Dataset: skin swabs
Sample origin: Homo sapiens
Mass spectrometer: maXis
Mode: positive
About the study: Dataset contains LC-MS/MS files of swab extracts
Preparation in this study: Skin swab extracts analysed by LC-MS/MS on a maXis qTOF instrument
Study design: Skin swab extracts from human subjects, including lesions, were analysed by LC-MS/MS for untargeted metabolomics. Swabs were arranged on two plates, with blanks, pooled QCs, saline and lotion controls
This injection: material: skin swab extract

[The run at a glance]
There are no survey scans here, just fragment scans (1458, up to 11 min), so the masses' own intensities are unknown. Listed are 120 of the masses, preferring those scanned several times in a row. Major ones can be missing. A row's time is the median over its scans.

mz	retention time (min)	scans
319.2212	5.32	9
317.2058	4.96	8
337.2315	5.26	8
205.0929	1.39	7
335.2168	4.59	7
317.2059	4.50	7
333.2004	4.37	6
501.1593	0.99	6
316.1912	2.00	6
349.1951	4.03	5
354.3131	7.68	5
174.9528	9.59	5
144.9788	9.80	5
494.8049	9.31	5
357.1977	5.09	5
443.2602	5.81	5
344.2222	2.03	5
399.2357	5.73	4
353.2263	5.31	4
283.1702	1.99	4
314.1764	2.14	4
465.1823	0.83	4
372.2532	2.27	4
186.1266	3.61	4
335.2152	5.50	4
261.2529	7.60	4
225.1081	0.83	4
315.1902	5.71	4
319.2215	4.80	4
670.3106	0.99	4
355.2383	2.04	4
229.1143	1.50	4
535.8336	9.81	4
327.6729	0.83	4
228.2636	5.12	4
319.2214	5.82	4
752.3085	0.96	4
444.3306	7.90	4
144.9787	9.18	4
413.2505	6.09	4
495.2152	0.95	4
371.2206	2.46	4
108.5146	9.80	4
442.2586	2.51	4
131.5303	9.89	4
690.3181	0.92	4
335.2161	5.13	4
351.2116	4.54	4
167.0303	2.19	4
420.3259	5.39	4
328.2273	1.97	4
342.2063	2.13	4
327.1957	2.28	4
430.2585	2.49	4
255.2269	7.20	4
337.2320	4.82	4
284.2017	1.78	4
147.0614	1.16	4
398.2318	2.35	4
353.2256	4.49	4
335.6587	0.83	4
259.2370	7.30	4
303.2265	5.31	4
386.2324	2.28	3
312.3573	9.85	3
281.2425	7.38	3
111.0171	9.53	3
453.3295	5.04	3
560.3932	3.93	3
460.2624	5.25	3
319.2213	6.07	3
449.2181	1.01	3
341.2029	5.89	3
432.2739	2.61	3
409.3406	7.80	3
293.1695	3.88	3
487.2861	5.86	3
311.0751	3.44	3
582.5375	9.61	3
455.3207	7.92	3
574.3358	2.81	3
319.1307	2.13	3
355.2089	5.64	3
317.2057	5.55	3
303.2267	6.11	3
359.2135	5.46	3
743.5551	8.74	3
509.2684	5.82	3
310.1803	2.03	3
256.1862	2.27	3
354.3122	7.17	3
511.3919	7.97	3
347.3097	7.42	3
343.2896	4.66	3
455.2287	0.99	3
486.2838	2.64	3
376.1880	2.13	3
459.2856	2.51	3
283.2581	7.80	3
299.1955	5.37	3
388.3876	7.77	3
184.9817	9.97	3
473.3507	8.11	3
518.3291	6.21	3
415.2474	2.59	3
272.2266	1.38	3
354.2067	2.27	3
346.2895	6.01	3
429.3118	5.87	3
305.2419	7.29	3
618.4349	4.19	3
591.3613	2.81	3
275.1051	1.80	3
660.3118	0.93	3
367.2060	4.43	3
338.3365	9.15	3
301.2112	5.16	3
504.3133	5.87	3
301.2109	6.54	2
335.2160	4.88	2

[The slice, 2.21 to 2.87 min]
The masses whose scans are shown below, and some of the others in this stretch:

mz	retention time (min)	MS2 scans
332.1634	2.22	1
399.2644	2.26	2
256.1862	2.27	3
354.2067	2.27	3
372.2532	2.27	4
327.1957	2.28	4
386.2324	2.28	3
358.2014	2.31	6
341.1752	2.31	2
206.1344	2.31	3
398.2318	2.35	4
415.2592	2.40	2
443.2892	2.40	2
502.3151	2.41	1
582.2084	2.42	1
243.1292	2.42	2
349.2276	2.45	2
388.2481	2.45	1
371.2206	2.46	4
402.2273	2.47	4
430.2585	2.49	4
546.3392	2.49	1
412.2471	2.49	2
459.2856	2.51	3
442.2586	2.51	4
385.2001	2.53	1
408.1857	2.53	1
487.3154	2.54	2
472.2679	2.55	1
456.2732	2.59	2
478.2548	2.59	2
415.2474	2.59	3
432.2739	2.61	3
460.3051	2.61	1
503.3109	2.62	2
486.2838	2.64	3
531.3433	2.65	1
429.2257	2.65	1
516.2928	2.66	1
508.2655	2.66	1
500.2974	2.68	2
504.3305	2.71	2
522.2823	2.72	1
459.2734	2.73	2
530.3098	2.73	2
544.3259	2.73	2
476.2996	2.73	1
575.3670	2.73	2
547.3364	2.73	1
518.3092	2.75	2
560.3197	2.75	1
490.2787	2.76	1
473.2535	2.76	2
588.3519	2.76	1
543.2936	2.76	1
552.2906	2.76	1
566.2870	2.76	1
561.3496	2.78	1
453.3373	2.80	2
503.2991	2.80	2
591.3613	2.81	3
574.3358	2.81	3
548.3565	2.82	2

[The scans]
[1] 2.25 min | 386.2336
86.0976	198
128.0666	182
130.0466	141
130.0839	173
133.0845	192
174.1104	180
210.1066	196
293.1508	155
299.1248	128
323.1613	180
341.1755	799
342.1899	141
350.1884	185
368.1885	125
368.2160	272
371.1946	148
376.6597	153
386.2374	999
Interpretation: Losses from the precursor: C2H7N to 341.1755. Small ions: 86.0976 C5H12N+. Often a marker: 86.0976 (leucine or isoleucine immonium); isomers are possible.

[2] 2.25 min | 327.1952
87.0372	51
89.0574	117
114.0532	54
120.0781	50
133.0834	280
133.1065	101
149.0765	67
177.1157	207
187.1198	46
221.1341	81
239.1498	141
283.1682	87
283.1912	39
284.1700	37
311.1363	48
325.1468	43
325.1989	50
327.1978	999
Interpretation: Tentative composition C18H31O3S+. A better scan would help confirm this.

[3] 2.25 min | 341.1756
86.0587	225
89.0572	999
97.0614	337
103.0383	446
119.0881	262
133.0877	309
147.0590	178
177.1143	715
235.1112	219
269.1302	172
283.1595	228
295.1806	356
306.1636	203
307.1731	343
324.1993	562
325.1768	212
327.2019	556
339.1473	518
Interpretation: Tentative composition C21H25O4+. Another ion of the same compound would help confirm this. Some main peaks are unassigned, so the spectrum may be mixed.

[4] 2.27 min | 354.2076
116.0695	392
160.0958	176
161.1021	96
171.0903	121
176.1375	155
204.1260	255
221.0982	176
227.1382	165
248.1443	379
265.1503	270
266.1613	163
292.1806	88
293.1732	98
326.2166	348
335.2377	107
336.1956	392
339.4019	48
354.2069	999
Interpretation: Losses from the precursor: H2O to 336.1956. Small ions: 116.0695 C5H10NO2+.

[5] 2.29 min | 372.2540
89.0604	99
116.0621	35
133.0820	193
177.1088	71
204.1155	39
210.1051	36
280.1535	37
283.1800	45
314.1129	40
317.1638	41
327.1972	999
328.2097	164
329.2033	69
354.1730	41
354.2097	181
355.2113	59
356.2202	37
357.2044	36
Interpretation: Losses from the precursor: C2H7N to 327.1972. Small ions: 89.0604 C4H9O2+.

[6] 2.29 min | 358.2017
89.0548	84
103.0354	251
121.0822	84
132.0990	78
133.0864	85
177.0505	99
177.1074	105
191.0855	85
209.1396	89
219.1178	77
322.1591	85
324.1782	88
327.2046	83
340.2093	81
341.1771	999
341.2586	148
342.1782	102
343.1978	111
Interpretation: Tentative composition C21H28NO4+. A better scan would help confirm this.
Peak formulas, by exact mass:
191.0855: C15H11+
341.1771: C21H25O4+

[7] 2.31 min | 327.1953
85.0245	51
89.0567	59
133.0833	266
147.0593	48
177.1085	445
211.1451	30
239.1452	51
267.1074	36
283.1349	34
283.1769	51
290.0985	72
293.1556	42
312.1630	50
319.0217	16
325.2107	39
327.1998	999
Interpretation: Tentative composition C18H31O3S+. A better scan would help confirm this.

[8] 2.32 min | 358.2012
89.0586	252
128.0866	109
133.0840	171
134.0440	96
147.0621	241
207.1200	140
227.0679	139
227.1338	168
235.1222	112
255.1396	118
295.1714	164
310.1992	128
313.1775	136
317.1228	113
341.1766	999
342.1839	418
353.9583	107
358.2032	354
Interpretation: Tentative composition C21H28NO4+.
Peak formulas, by exact mass:
134.0440: C4H8NO4+
227.0679: C14H11O3+
255.1396: C17H19O2+
295.1714: C20H23O2+
313.1775: C20H25O3+
341.1766: C21H25O4+
358.2032: C21H28NO4+ (precursor)

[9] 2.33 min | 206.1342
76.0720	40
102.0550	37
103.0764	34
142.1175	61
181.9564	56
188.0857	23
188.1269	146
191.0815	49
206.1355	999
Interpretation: Losses from the precursor: CH2O2 + H2O to 142.1175.

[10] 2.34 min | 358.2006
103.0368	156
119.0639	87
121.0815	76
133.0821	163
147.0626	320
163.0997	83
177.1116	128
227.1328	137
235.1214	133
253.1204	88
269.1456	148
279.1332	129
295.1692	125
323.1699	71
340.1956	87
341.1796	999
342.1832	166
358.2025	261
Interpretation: Tentative composition C21H28NO4+.

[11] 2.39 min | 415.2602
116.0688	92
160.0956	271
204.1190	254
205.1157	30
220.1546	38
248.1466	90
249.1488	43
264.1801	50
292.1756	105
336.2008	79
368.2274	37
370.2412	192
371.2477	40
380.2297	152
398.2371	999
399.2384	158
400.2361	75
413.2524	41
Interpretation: Tentative composition C17H39N2O9+. Another ion of the same compound would help confirm this.
Peak formulas, by exact mass:
116.0688: C5H10NO2+
160.0956: C7H14NO3+
264.1801: C12H26NO5+
336.2008: C15H30NO7+
370.2412: C16H36NO8+
380.2297: C17H34NO8+
398.2371: C17H36NO9+

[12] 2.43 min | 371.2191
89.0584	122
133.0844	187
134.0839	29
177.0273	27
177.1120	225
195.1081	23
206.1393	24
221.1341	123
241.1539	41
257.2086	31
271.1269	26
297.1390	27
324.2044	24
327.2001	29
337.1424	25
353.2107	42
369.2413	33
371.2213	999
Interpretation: Tentative composition C21H32NaO4+. Another ion of the same compound would help confirm this.
Peak formulas, by exact mass:
241.1539: C15H22NaO+
257.2086: C15H29O3+
271.1269: C15H20NaO3+
353.2107: C21H30NaO3+
371.2213: C21H32NaO4+ (precursor)

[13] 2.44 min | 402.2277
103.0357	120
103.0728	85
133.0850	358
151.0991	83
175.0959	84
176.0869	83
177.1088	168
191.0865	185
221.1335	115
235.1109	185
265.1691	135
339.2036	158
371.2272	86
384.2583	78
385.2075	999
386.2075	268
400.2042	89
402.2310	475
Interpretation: Tentative composition C23H32NO5+. This spectrum alone may not be enough to confirm it.

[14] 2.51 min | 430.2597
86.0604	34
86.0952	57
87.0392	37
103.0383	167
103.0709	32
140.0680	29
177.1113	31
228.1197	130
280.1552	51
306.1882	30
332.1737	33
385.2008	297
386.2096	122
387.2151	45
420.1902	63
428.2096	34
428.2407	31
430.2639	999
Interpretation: Losses from the precursor: C2H7N to 385.2008. Small ions: 103.0383 C4H7O3+, 86.0952 C5H12N+, 86.0604 C4H8NO+. Often a marker: 86.0952 (leucine or isoleucine immonium); isomers are possible.

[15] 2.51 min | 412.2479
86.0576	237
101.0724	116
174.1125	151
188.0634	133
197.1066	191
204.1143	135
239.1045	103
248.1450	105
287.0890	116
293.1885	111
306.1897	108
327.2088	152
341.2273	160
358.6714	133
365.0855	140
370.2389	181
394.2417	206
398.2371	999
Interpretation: Losses from the precursor: C2H2O to 370.2389. Small ions: 101.0724 C4H9N2O+.

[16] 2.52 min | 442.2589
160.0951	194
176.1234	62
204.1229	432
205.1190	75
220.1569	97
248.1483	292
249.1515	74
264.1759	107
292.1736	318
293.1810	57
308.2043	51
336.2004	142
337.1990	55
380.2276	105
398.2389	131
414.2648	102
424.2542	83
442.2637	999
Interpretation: Tentative composition C19H40NO10+. A better scan would help confirm this.
Chance of each structure for C19H39NO10 [M+H]+:
O=CN(CCOCCOCCOCCO)CCOCCOCCOCCOCCO (in silico) 0.12
something else 0.88
Peak formulas, by exact mass:
160.0951: C7H14NO3+
204.1229: C9H18NO4+
248.1483: C11H22NO5+
292.1736: C13H26NO6+
308.2043: C14H30NO6+
336.2004: C15H30NO7+
380.2276: C17H34NO8+
398.2389: C17H36NO9+
414.2648: C18H40NO9+
424.2542: C19H38NO9+
442.2637: C19H40NO10+ (precursor)

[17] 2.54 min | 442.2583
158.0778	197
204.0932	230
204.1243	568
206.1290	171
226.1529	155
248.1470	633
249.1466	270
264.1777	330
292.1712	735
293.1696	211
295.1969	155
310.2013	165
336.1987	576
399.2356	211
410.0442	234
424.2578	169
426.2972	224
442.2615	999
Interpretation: No annotation.

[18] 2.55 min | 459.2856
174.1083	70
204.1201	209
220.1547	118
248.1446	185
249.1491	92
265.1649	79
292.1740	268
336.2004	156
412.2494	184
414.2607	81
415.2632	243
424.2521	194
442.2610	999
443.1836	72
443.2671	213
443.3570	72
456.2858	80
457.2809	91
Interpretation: Losses from the precursor: NH3 to 442.2610, H2O + NH3 to 424.2521.

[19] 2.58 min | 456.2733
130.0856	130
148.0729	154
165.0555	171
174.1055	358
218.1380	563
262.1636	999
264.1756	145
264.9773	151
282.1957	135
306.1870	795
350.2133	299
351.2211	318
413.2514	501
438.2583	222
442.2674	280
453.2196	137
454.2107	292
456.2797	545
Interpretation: Formula candidates: C27H38NO5+, score 0.30.

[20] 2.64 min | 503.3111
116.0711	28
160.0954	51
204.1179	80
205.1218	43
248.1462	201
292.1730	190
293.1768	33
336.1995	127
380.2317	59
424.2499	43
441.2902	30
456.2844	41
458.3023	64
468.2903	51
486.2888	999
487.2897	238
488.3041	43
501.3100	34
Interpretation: Tentative composition C22H47O12+. A better scan would help confirm this.

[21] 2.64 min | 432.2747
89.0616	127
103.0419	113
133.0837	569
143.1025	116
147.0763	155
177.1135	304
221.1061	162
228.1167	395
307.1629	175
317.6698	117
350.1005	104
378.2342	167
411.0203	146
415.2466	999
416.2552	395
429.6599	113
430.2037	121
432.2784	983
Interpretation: Tentative composition C18H42NO10+. Another ion of the same compound would help confirm this.

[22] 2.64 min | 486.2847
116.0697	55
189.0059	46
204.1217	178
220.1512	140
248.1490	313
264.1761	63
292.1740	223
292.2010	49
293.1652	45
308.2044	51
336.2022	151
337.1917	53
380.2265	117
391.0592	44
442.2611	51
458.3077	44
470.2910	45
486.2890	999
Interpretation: Small ions: 116.0697 C5H10NO2+. Formula candidates: C25H44NO6S+, score 0.13.

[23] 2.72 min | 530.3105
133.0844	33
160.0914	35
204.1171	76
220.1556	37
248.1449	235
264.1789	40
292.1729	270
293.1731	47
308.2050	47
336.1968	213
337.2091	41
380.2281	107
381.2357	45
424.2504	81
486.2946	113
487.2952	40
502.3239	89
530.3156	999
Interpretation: Formula candidates: C27H48NO7S+, score 0.14.

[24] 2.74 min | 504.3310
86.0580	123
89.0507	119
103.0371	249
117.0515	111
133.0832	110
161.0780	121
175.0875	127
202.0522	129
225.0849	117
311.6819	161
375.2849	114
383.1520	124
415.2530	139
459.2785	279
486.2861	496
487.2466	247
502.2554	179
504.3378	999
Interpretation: Losses from the precursor: C5H7NO3 to 375.2849. Small ions: 103.0371 C4H7O3+.

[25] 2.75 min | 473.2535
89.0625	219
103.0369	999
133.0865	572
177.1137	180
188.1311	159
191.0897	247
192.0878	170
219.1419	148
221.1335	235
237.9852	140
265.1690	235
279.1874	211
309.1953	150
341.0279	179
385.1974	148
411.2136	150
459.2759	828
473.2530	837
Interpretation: Tentative composition C20H41O12+. A better scan would help confirm this. Some main peaks are unassigned, so the spectrum may be mixed.

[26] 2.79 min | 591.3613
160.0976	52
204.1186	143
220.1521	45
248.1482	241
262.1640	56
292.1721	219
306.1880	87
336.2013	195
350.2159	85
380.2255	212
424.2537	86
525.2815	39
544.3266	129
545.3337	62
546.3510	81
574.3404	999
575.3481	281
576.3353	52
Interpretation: Tentative composition C26H55O14+. A better scan would help confirm this.

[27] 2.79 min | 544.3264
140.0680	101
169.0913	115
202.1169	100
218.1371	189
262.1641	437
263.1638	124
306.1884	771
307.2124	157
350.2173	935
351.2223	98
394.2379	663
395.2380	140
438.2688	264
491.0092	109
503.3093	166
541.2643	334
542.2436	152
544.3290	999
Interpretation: Tentative composition C24H50NO12+. Another ion of the same compound would help confirm this.
Peak formulas, by exact mass:
218.1371: C10H20NO4+
262.1641: C12H24NO5+
263.1638: C16H23O3+
306.1884: C14H28NO6+
307.2124: C15H31O6+
350.2173: C16H32NO7+
395.2380: C22H35O6+
438.2688: C20H40NO9+
503.3093: C22H47O12+
544.3290: C24H50NO12+ (precursor)

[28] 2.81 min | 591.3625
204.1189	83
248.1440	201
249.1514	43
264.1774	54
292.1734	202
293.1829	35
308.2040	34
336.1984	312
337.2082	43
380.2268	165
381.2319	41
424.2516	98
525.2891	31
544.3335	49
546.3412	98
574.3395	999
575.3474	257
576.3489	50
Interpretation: Tentative composition C26H55O14+. A better scan would help confirm this.

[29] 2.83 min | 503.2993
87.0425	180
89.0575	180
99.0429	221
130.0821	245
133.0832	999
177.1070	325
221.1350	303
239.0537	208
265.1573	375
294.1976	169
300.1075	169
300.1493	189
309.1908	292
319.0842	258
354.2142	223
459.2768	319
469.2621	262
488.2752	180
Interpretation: Composition C22H47O12+; not identified further. A better scan would help confirm this. Some main peaks are unassigned, so the spectrum may be mixed.

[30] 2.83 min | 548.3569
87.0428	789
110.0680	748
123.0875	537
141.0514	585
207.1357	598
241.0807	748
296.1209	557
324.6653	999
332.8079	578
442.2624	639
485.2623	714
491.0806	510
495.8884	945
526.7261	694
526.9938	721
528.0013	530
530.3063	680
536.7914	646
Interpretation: Tentative composition C24H54NO12+. A better scan would help confirm this.

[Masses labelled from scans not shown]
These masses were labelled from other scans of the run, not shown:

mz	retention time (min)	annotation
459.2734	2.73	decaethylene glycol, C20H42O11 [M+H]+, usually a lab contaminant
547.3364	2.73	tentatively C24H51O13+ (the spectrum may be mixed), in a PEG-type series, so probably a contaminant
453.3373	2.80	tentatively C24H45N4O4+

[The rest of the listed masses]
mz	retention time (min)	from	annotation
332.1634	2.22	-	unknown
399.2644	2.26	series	likely an ethoxylated polymer, one of a series with steps of C2H4O
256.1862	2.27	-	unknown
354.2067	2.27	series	likely an ethoxylated polymer, one of a series with steps of C2H4O
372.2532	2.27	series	likely an ethoxylated polymer, one of a series with steps of C2H4O
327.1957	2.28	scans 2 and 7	tentatively C18H31O3S+, in a PEG-type series, so probably a contaminant
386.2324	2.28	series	likely an ethoxylated polymer, one of a series with steps of C2H4O
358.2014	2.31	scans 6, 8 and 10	tentatively C21H28NO4+
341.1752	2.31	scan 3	tentatively C21H25O4+ (the spectrum may be mixed), in a PEG-type series, so probably a contaminant
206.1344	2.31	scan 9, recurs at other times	unknown (perhaps background, or a peak's tail)
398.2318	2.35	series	likely an ethoxylated polymer, one of a series with steps of C2H4O
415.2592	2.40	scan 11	tentatively C17H39N2O9+
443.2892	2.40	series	likely an ethoxylated polymer, one of a series with steps of C2H4O
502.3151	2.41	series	likely an ethoxylated polymer, one of a series with steps of C2H4O
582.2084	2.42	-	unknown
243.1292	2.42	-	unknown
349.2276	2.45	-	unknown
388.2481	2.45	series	likely an ethoxylated polymer, one of a series with steps of C2H4O
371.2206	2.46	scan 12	tentatively C21H32NaO4+, in a PEG-type series, so probably a contaminant
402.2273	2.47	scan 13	tentatively C23H32NO5+
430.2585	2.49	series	likely an ethoxylated polymer, one of a series with steps of C2H4O
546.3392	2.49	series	likely an ethoxylated polymer, one of a series with steps of C2H4O
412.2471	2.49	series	likely an ethoxylated polymer, one of a series with steps of C2H4O
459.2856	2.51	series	likely an ethoxylated polymer, one of a series with steps of C2H4O
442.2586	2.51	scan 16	tentatively C19H40NO10+, in a PEG-type series, so probably a contaminant
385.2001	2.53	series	likely an ethoxylated polymer, one of a series with steps of C2H4O
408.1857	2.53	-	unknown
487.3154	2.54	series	likely an ethoxylated polymer, one of a series with steps of C2H4O
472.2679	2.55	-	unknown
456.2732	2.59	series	likely an ethoxylated polymer, one of a series with steps of C2H4O
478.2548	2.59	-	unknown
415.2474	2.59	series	likely an ethoxylated polymer, one of a series with steps of C2H4O
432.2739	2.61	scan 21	tentatively C18H42NO10+, in a PEG-type series, so probably a contaminant
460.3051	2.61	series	likely an ethoxylated polymer, one of a series with steps of C2H4O
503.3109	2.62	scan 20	tentatively C22H47O12+, in a PEG-type series, so probably a contaminant
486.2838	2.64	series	likely an ethoxylated polymer, one of a series with steps of C2H4O
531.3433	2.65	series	likely an ethoxylated polymer, one of a series with steps of C2H4O
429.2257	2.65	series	likely an ethoxylated polymer, one of a series with steps of C2H4O
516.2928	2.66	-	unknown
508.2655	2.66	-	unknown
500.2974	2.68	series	likely an ethoxylated polymer, one of a series with steps of C2H4O
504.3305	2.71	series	likely an ethoxylated polymer, one of a series with steps of C2H4O
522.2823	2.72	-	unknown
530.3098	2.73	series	likely an ethoxylated polymer, one of a series with steps of C2H4O
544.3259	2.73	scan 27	tentatively C24H50NO12+, in a PEG-type series, so probably a contaminant
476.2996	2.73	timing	probably [M+NH4]+ of the molecule that gives 459.2734 (decaethylene glycol), usually a lab contaminant
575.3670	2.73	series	likely an ethoxylated polymer, one of a series with steps of C2H4O
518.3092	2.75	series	likely an ethoxylated polymer, one of a series with steps of C2H4O
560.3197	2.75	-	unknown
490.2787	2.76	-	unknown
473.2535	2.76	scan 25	tentatively C20H41O12+ (the spectrum may be mixed), in a PEG-type series, so probably a contaminant
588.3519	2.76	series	likely an ethoxylated polymer, one of a series with steps of C2H4O
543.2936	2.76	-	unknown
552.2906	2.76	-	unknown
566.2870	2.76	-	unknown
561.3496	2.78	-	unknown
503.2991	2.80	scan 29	probably C22H47O12+ (the spectrum may be mixed), in a PEG-type series, so probably a contaminant
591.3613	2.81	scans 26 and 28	tentatively C26H55O14+, in a PEG-type series, so probably a contaminant
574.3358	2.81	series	likely an ethoxylated polymer, one of a series with steps of C2H4O
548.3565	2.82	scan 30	tentatively C24H54NO12+, in a PEG-type series, so probably a contaminant

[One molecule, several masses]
- At 2.73 min, 2 masses probably come from one molecule, decaethylene glycol (C20H42O11), usually a lab contaminant: 459.2734 [M+H]+ and 476.2996 [M+NH4]+.